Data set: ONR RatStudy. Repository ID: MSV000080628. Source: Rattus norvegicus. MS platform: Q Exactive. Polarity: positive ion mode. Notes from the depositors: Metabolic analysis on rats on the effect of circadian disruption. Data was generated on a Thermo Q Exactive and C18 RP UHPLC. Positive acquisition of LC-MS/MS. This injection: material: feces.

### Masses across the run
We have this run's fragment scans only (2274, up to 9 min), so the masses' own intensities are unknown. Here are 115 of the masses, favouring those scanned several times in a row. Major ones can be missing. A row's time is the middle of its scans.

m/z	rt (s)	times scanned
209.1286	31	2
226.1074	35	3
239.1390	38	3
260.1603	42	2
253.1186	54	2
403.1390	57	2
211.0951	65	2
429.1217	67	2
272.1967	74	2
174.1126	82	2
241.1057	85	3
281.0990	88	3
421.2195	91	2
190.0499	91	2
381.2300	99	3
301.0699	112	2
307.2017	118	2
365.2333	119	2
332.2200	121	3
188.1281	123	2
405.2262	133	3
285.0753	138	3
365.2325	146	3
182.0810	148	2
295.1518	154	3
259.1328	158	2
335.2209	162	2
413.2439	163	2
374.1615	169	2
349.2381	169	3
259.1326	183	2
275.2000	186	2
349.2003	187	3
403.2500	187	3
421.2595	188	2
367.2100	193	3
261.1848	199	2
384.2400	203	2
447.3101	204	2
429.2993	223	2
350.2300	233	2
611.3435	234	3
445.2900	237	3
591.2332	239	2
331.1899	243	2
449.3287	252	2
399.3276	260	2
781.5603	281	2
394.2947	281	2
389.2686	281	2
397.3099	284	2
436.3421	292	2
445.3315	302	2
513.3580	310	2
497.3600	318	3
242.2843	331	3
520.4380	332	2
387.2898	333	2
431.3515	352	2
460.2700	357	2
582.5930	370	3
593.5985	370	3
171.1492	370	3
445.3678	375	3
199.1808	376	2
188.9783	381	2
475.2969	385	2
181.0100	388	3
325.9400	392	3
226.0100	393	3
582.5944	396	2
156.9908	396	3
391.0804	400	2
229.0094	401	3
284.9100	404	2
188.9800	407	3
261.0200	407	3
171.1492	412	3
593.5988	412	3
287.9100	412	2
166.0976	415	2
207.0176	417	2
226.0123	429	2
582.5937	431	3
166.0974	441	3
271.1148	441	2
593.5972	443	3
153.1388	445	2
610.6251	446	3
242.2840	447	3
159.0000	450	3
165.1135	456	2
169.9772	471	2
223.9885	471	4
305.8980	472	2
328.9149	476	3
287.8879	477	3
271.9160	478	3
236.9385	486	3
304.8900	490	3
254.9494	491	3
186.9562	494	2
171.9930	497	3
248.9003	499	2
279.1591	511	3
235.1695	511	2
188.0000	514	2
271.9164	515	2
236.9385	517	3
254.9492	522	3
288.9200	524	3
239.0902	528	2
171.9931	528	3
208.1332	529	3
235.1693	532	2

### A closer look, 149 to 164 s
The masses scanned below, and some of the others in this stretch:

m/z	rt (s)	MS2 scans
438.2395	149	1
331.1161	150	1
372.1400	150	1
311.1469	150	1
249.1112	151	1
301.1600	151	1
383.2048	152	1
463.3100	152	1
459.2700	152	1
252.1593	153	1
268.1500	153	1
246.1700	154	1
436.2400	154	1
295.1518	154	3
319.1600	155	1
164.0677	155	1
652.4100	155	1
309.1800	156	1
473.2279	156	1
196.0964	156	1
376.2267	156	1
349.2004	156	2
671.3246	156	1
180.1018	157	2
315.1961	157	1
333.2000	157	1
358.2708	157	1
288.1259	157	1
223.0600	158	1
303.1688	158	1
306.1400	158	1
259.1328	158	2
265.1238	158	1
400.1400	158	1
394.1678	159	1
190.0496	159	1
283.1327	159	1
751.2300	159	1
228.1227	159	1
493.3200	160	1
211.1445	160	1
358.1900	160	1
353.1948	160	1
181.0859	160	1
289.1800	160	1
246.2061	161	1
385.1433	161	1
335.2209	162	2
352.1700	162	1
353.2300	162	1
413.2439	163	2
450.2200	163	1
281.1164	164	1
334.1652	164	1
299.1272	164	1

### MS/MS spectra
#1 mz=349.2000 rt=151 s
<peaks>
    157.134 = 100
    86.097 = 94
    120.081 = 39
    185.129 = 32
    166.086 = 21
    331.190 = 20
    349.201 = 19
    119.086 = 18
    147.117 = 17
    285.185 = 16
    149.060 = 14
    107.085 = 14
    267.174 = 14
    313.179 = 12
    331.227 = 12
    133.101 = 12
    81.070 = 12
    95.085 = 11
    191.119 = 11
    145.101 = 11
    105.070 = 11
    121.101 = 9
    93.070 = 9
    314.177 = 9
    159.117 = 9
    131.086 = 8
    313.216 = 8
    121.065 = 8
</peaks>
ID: Precursor loses H2O to 331.190, 2 H2O to 313.179, CH2O2 + H2O to 285.185. Fragments with one fitting formula: 159.117 C12H15+, 147.117 C11H15+, 145.101 C11H13+, 131.086 C10H11+, 120.081 C8H10N+, 119.086 C9H11+, 107.085 C8H11+, 105.070 C8H9+, 95.085 C7H11+, 93.070 C7H9+, 86.097 C5H12N+, 81.070 C6H9+.

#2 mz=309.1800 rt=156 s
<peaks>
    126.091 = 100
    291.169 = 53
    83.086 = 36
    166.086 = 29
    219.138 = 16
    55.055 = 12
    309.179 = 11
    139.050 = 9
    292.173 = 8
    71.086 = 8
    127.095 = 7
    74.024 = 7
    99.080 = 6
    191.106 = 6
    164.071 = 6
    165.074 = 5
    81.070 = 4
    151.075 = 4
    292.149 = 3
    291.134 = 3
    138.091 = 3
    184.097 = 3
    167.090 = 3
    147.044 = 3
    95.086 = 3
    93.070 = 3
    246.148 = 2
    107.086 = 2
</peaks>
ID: Ion formula probably C16H25N2O4+. The call may need more than this one scan.
Assigned peaks:
  55.055 C4H7+
  71.086 C5H11+
  74.024 C2H4NO2+
  83.086 C6H11+
  99.080 C6H11O+
  126.091 C7H12NO+
  139.050 C6H7N2O2+
  164.071 C9H10NO2+
  166.086 C9H12NO2+
  191.106 C12H15O2+
  219.138 C14H19O2+ (C2H6N2O2 lost)
  291.169 C16H23N2O3+ (H2O lost)
  309.179 C16H25N2O4+ (precursor)

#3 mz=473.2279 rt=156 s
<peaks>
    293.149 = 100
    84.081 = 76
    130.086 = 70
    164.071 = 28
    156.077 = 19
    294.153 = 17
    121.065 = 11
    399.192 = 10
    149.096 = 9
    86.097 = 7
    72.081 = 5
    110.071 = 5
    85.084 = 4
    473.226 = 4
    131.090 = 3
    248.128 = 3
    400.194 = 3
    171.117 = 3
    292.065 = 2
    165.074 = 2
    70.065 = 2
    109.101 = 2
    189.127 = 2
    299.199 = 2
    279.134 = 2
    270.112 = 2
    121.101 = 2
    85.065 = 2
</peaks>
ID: Fragments with one fitting formula: 86.097 C5H12N+, 84.081 C5H10N+.

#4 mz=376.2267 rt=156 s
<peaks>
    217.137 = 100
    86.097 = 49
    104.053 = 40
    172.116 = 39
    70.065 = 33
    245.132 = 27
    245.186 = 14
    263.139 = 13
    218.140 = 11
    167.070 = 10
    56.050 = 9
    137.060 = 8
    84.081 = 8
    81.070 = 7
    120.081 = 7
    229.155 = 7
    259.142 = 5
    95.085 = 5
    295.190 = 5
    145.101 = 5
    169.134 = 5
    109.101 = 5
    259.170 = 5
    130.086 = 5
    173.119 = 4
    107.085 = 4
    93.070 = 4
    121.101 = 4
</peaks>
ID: Ion formula probably C17H34N3O4S+. A better scan would help confirm this.
Assigned peaks:
  56.050 C3H6N+
  70.065 C4H8N+
  81.070 C6H9+
  84.081 C5H10N+
  86.097 C5H12N+
  93.070 C7H9+
  95.085 C7H11+
  104.053 C4H10NS+
  107.085 C8H11+
  109.101 C8H13+
  120.081 C8H10N+
  130.086 C6H12NO2+
  137.060 C8H9O2+
  145.101 C11H13+
  167.070 C9H11O3+
  169.134 C9H17N2O+
  172.116 C9H18NS+
  217.137 C10H21N2OS+
  229.155 C11H21N2O3+
  245.132 C11H21N2O2S+
  245.186 C12H25N2O3+

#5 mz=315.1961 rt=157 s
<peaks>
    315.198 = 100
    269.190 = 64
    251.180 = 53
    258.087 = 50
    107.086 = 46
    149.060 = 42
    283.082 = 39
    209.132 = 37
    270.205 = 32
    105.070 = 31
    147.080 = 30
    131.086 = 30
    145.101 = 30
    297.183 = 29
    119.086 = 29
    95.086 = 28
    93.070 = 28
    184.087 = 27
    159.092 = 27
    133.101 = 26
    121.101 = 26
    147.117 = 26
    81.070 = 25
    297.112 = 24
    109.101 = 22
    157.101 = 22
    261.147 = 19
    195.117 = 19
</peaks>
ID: Precursor loses CH2O2 to 269.190, CH2O2 + H2O to 251.180. Fragments with one fitting formula: 157.101 C12H13+, 147.117 C11H15+, 145.101 C11H13+, 131.086 C10H11+, 119.086 C9H11+, 109.101 C8H13+, 107.086 C8H11+, 105.070 C8H9+, 95.086 C7H11+, 93.070 C7H9+, 81.070 C6H9+.

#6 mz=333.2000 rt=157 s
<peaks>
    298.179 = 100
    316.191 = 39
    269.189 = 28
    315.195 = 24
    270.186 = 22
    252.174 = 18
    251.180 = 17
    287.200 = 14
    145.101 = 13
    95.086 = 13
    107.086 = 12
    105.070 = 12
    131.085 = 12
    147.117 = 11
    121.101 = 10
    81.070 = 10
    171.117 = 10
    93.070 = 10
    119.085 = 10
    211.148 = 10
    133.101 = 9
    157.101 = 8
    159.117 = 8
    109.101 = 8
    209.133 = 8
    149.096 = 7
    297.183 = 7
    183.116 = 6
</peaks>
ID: Fragments with one fitting formula: 171.117 C13H15+, 159.117 C12H15+, 157.101 C12H13+, 147.117 C11H15+, 145.101 C11H13+, 131.085 C10H11+, 119.085 C9H11+, 109.101 C8H13+, 107.086 C8H11+, 105.070 C8H9+, 95.086 C7H11+, 93.070 C7H9+, 81.070 C6H9+.

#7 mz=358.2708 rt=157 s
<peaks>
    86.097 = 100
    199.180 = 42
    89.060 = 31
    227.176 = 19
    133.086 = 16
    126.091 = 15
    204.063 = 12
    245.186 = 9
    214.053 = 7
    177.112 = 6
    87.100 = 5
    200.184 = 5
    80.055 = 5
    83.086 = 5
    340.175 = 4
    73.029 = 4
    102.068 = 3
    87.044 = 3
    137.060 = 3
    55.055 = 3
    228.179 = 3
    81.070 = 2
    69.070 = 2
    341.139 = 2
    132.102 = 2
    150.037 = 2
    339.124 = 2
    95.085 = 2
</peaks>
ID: C18H36N3O4+; most likely C18H35N3O4 as [M+H]+. No structure assigned.
Candidates for C18H35N3O4 [M+H]+, with the chance of each:
  Leu-leu-leu, CC(C)CC(N)C(=O)NC(CC(C)C)C(=O)NC(CC(C)C)C(=O)O: 0.17
  something else: 0.83
Assigned peaks:
  83.086 C6H11+
  86.097 C5H12N+
  126.091 C7H12NO+
  199.180 C11H23N2O+
  227.176 C12H23N2O2+
  245.186 C12H25N2O3+

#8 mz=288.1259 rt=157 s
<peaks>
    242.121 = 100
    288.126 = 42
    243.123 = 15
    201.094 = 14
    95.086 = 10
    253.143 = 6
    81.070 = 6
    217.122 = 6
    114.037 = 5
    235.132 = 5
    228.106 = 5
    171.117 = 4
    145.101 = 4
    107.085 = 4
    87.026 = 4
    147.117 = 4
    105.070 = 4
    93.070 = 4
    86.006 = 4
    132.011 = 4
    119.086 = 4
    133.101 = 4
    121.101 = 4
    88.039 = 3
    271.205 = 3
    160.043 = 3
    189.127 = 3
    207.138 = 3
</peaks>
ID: Composition C13H22NO4S+; not identified further. Likely class: Carboxylic acids and derivatives.
Assigned peaks:
  81.070 C6H9+
  86.006 C3H4NS+
  87.026 C4H7S+
  93.070 C7H9+
  95.086 C7H11+
  105.070 C8H9+
  107.085 C8H11+
  114.037 C5H8NS+
  145.101 C11H13+
  147.117 C11H15+
  201.094 C10H17O2S+ (C3H5NO2 lost)
  228.106 C11H18NO2S+ (C2H4O2 lost)
  242.121 C12H20NO2S+ (CH2O2 lost)
  288.126 C13H22NO4S+ (precursor)

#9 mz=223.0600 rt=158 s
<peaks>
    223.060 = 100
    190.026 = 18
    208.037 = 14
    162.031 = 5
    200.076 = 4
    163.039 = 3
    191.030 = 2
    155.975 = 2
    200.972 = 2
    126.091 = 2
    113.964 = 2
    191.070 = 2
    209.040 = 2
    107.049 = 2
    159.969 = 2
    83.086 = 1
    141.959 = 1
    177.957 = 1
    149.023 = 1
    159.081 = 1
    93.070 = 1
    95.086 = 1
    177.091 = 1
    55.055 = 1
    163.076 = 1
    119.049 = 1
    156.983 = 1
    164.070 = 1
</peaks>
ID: C11H11O5+; most likely C11H10O5 as [M+H]+. No structure assigned.
Candidates for C11H10O5 [M+H]+, with the chance of each:
  Fraxidin, COc1cc2ccc(=O)oc2c(O)c1OC: 0.12
  Isofraxidin, COc1cc2ccc(=O)oc2c(OC)c1O: 0.08
  something else: 0.80
Assigned peaks:
  55.055 C4H7+
  93.070 C7H9+
  107.049 C7H7O+
  119.049 C8H7O+
  149.023 C8H5O3+ (C3H6O2 lost)
  162.031 C9H6O3+•
  163.039 C9H7O3+ (C2H4O2 lost)
  190.026 C10H6O4+•
  208.037 C10H8O5+•
  223.060 C11H11O5+ (precursor)

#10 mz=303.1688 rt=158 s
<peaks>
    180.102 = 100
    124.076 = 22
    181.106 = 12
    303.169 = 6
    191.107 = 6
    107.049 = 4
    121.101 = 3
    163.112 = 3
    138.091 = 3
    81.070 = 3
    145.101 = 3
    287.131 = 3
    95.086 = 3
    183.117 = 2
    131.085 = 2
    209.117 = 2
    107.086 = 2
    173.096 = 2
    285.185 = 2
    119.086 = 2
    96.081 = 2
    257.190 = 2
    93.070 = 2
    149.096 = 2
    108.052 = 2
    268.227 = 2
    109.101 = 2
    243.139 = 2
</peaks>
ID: Ion formula probably C17H23N2O3+.
Assigned peaks:
  107.049 C7H7O+
  124.076 C7H10NO+
  180.102 C10H14NO2+
  191.107 C12H15O2+
  303.169 C17H23N2O3+ (precursor)

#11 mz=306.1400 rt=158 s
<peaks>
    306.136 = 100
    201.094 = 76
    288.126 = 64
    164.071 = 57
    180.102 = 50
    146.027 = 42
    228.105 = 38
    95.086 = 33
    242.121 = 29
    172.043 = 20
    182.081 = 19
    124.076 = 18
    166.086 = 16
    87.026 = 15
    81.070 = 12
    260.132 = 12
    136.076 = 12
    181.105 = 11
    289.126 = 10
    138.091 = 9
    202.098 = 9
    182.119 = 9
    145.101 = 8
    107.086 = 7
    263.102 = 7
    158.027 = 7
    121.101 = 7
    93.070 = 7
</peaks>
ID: Fragments with one fitting formula: 95.086 C7H11+, 93.070 C7H9+, 81.070 C6H9+.

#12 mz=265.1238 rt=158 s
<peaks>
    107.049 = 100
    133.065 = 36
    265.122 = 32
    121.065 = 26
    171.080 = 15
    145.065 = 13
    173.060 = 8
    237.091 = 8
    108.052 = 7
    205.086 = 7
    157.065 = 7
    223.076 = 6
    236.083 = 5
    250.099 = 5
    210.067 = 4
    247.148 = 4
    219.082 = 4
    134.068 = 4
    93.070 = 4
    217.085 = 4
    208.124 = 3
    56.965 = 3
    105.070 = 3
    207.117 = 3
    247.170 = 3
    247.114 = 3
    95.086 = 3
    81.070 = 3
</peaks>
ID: Composition C18H17O2+; not identified further.
Assigned peaks:
  107.049 C7H7O+
  121.065 C8H9O+
  133.065 C9H9O+
  145.065 C10H9O+
  157.065 C11H9O+
  171.080 C12H11O+ (C6H6O lost)
  173.060 C11H9O2+ (C7H8 lost)
  223.076 C15H11O2+ (C3H6 lost)
  237.091 C16H13O2+ (C2H4 lost)
  265.122 C18H17O2+ (precursor)

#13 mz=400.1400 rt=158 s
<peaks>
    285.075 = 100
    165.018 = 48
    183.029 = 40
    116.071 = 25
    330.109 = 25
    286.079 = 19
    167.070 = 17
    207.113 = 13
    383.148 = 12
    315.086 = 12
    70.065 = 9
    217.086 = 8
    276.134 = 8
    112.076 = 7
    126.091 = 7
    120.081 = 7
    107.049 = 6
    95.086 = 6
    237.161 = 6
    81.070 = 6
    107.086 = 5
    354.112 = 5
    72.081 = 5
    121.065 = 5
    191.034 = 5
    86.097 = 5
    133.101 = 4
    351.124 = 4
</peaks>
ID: C21H22NO7+; most likely C21H21NO7 as [M+H]+. No structure assigned.
Assigned peaks:
  70.065 C4H8N+
  72.081 C4H10N+
  81.070 C6H9+
  86.097 C5H12N+
  95.086 C7H11+
  107.049 C7H7O+
  107.086 C8H11+
  112.076 C6H10NO+
  116.071 C5H10NO2+
  120.081 C8H10N+
  121.065 C8H9O+
  126.091 C7H12NO+
  165.018 C8H5O4+
  167.070 C9H11O3+
  183.029 C8H7O5+
  191.034 C10H7O4+
  217.086 C13H13O3+
  285.075 C16H13O5+
  315.086 C17H15O6+ (C4H7NO lost)
  330.109 C18H18O6+•

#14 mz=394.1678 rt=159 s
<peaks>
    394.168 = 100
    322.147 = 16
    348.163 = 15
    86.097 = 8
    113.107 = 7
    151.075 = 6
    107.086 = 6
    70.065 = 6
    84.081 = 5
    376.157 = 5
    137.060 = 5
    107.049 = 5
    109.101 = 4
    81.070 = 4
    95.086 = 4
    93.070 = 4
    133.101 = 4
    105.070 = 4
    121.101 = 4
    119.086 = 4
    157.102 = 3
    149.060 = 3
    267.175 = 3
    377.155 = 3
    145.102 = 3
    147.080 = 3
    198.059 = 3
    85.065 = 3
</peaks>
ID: Ion formula probably C20H28NO5S+.
Assigned peaks:
  70.065 C4H8N+
  81.070 C6H9+
  84.081 C5H10N+
  85.065 C5H9O+
  86.097 C5H12N+
  93.070 C7H9+
  95.086 C7H11+
  105.070 C8H9+
  107.049 C7H7O+
  107.086 C8H11+
  109.101 C8H13+
  119.086 C9H11+
  137.060 C8H9O2+
  145.102 C11H13+
  147.080 C10H11O+
  149.060 C9H9O2+
  151.075 C9H11O2+
  157.102 C12H13+
  198.059 C9H12NO2S+
  267.175 C19H23O+
  322.147 C17H24NO3S+ (C3H4O2 lost)
  348.163 C19H26NO3S+ (CH2O2 lost)
  376.157 C20H26NO4S+ (H2O lost)
  394.168 C20H28NO5S+ (precursor)

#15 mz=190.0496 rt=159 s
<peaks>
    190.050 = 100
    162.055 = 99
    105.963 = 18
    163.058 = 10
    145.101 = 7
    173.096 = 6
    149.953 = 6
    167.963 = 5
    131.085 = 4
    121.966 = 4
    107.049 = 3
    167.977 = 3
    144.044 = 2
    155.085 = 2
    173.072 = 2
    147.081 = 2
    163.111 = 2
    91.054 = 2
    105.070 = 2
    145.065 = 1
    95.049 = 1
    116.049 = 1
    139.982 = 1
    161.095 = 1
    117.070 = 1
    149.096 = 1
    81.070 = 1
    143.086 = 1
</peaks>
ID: [M+H]+ of C10H7NO3, probably Kynurenic acid, O=C(O)c1cc(=O)c2ccccc2[nH]1. Likely class: Quinolines and derivatives. A better scan would help confirm this.
Candidates for C10H7NO3 [M+H]+, with the chance of each:
  Kynurenic acid, O=C(O)c1cc(=O)c2ccccc2[nH]1: 0.76
  something else: 0.24
Assigned peaks:
  162.055 C9H8NO2+ (CO lost)
  190.050 C10H8NO3+ (precursor)

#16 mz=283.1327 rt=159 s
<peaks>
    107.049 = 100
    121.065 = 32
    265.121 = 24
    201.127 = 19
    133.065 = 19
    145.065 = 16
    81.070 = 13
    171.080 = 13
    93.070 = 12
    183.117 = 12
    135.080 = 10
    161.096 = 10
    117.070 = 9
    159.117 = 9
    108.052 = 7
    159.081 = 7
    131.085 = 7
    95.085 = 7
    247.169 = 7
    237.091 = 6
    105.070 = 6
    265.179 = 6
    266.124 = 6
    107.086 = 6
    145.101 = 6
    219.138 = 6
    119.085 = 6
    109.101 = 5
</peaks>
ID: Ion formula probably C18H19O3+. Another ion of the same compound would help confirm this.
Assigned peaks:
  81.070 C6H9+
  93.070 C7H9+
  95.085 C7H11+
  105.070 C8H9+
  107.049 C7H7O+
  107.086 C8H11+
  109.101 C8H13+
  117.070 C9H9+
  119.085 C9H11+
  121.065 C8H9O+
  131.085 C10H11+
  133.065 C9H9O+
  135.080 C9H11O+
  145.065 C10H9O+
  145.101 C11H13+
  159.081 C11H11O+
  159.117 C12H15+
  161.096 C11H13O+
  171.080 C12H11O+
  183.117 C14H15+
  201.127 C14H17O+ (C4H2O2 lost)
  237.091 C16H13O2+ (C2H6O lost)
  265.121 C18H17O2+ (H2O lost)

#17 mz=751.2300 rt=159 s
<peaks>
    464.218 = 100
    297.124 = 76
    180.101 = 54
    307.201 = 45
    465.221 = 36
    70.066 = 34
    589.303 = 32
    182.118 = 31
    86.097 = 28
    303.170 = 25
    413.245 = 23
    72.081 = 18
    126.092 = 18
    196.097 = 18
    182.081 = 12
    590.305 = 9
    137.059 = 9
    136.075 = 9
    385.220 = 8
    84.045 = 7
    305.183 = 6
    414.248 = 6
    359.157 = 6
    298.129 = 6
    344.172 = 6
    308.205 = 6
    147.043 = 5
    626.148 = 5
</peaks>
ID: Fragments with one fitting formula: 86.097 C5H12N+, 84.045 C4H6NO+, 72.081 C4H10N+, 70.066 C4H8N+.

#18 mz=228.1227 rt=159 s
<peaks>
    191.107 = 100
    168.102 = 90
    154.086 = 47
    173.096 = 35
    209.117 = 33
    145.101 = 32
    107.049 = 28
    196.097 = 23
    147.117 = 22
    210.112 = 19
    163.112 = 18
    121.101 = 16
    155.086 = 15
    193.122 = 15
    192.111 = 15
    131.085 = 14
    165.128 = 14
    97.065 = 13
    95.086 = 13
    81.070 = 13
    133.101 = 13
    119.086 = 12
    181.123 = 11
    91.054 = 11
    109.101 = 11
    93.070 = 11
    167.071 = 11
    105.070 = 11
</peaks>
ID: Ion formula probably C11H18NO4+.
Assigned peaks:
  81.070 C6H9+
  91.054 C7H7+
  93.070 C7H9+
  95.086 C7H11+
  97.065 C6H9O+
  105.070 C8H9+
  107.049 C7H7O+
  109.101 C8H13+
  119.086 C9H11+
  131.085 C10H11+
  154.086 C8H12NO2+ (C3H6O2 lost)
  167.071 C9H11O3+ (C2H7NO lost)
  168.102 C9H14NO2+ (C2H4O2 lost)
  196.097 C10H14NO3+ (CH4O lost)
  210.112 C11H16NO3+ (H2O lost)

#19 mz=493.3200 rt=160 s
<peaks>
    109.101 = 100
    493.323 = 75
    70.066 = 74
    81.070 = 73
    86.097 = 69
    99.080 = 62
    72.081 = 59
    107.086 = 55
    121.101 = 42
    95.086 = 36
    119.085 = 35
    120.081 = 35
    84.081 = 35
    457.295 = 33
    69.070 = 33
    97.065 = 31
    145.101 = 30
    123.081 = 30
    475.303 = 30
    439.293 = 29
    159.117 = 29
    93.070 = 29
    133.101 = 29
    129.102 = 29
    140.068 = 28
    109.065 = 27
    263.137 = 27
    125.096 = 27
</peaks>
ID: Fragments with one fitting formula: 159.117 C12H15+, 145.101 C11H13+, 123.081 C8H11O+, 120.081 C8H10N+, 119.085 C9H11+, 109.101 C8H13+, 107.086 C8H11+, 95.086 C7H11+, 93.070 C7H9+, 86.097 C5H12N+, 84.081 C5H10N+, 81.070 C6H9+, 72.081 C4H10N+, 70.066 C4H8N+, 69.070 C5H9+.

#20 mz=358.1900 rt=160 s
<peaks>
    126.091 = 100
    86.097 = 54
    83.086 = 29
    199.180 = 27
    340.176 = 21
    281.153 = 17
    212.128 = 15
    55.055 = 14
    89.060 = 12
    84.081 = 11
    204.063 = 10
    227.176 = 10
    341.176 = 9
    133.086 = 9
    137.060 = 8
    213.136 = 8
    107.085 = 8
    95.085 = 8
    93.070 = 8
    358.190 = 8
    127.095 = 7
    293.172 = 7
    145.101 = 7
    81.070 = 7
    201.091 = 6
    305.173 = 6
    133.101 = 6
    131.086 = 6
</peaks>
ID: Fragments with one fitting formula: 145.101 C11H13+, 131.086 C10H11+, 107.085 C8H11+, 95.085 C7H11+, 93.070 C7H9+, 89.060 C4H9O2+, 86.097 C5H12N+, 84.081 C5H10N+, 83.086 C6H11+, 81.070 C6H9+, 55.055 C4H7+.

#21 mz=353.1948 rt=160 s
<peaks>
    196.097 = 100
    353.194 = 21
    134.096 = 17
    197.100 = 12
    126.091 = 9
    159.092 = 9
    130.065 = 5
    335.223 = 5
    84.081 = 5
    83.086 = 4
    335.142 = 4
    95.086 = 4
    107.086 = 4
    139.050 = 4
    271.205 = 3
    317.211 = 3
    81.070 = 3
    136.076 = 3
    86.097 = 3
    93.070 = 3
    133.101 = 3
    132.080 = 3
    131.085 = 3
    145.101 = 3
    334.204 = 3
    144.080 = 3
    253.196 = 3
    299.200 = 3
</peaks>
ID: Fragments with one fitting formula: 159.092 C10H11N2+, 134.096 C9H12N+.

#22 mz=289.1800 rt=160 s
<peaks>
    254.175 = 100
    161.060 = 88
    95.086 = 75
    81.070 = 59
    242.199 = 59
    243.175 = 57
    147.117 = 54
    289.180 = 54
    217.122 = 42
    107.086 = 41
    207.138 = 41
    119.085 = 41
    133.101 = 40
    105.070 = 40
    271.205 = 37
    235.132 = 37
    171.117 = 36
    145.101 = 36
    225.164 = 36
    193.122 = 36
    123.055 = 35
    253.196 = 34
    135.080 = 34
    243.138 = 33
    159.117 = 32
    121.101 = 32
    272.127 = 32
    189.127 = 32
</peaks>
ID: Composition C18H25O3+; not identified further.
Assigned peaks:
  81.070 C6H9+
  95.086 C7H11+
  105.070 C8H9+
  107.086 C8H11+
  119.085 C9H11+
  135.080 C9H11O+
  145.101 C11H13+
  147.117 C11H15+
  159.117 C12H15+
  161.060 C10H9O2+
  171.117 C13H15+
  189.127 C13H17O+
  193.122 C12H17O2+ (C6H8O lost)
  207.138 C13H19O2+ (C5H6O lost)
  217.122 C14H17O2+ (C4H8O lost)
  225.164 C17H21+ (CH2O2 + H2O lost)
  235.132 C14H19O3+ (C4H6 lost)
  243.138 C16H19O2+ (C2H6O lost)
  243.175 C17H23O+ (CH2O2 lost)
  289.180 C18H25O3+ (precursor)

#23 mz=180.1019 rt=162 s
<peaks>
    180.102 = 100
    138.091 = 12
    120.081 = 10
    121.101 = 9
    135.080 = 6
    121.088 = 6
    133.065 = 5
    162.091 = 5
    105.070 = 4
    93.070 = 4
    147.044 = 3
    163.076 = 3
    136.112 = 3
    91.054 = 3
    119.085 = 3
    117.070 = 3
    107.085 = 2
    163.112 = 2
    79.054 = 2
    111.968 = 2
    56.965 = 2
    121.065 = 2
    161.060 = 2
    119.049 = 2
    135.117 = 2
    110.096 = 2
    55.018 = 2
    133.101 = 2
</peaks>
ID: Composition C10H14NO2+; not identified further.
Assigned peaks:
  55.018 C3H3O+
  79.054 C6H7+
  91.054 C7H7+ (C3H7NO2 lost)
  93.070 C7H9+ (C3H5NO2 lost)
  105.070 C8H9+ (C2H5NO2 lost)
  107.085 C8H11+ (C2H3NO2 lost)
  110.096 C7H12N+ (C3H2O2 lost)
  117.070 C9H9+ (CH5NO2 lost)
  119.049 C8H7O+ (C2H7NO lost)
  119.085 C9H11+ (CH3NO2 lost)
  120.081 C8H10N+ (C2H4O2 lost)
  121.065 C8H9O+ (C2H5NO lost)
  133.065 C9H9O+ (CH5NO lost)
  135.080 C9H11O+ (CH3NO lost)
  136.112 C9H14N+ (CO2 lost)
  138.091 C8H12NO+ (C2H2O lost)
  162.091 C10H12NO+ (H2O lost)
  163.076 C10H11O2+ (NH3 lost)
  180.102 C10H14NO2+ (precursor)

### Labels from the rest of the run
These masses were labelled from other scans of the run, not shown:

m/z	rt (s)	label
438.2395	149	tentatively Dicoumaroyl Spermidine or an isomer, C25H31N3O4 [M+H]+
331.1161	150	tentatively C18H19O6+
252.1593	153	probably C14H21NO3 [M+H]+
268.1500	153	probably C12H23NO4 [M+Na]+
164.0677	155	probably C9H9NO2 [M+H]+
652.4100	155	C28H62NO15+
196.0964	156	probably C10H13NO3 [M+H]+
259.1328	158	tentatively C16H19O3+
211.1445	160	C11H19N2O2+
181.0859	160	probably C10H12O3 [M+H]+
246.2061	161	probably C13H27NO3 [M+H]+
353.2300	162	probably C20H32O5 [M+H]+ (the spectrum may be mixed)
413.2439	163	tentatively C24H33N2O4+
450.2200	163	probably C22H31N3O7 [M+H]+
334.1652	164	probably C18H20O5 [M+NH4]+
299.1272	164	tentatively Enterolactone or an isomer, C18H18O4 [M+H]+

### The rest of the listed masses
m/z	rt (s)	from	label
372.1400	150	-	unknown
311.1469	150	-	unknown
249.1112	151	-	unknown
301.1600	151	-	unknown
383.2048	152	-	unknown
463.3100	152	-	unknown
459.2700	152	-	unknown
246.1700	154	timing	probably [M+H]+ of the molecule that gives 268.1500 (C12H23NO4)
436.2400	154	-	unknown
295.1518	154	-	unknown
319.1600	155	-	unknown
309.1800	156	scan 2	tentatively C16H25N2O4+
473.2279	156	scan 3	unknown
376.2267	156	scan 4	tentatively C17H34N3O4S+
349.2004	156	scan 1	unknown
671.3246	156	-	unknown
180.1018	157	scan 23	C10H14NO2+
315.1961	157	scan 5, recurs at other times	unknown (perhaps background, or a peak's tail)
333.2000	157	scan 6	unknown
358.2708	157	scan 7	probably C18H35N3O4 [M+H]+
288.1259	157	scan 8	C13H22NO4S+
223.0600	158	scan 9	probably C11H10O5 [M+H]+
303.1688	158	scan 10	tentatively C17H23N2O3+
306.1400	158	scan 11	unknown
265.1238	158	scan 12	C18H17O2+
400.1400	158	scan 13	probably C21H21NO7 [M+H]+
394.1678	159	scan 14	tentatively C20H28NO5S+
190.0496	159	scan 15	likely Kynurenic acid, C10H7NO3 [M+H]+
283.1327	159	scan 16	tentatively C18H19O3+
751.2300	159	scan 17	unknown
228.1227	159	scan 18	tentatively C11H18NO4+
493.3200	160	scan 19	unknown
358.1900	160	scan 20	unknown
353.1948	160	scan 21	unknown
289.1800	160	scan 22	C18H25O3+
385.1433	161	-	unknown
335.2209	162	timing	probably [M+H-H2O]+ of the molecule that gives 353.2300 (C20H32O5)
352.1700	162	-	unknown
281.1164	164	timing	probably [M+H-H2O]+ of the molecule that gives 299.1272 (tentatively Enterolactone or an isomer)

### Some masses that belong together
- At 153 s, 2 masses probably come from one molecule, C12H23NO4: 268.1500 [M+Na]+ and 246.1700 [M+H]+.
- At 162 s, 2 masses probably come from one molecule, C20H32O5: 353.2300 [M+H]+ and 335.2209 [M+H-H2O]+.
- At 164 s, 2 masses probably come from one molecule, tentatively Enterolactone or an isomer (C18H18O4): 299.1272 [M+H]+ and 281.1164 [M+H-H2O]+.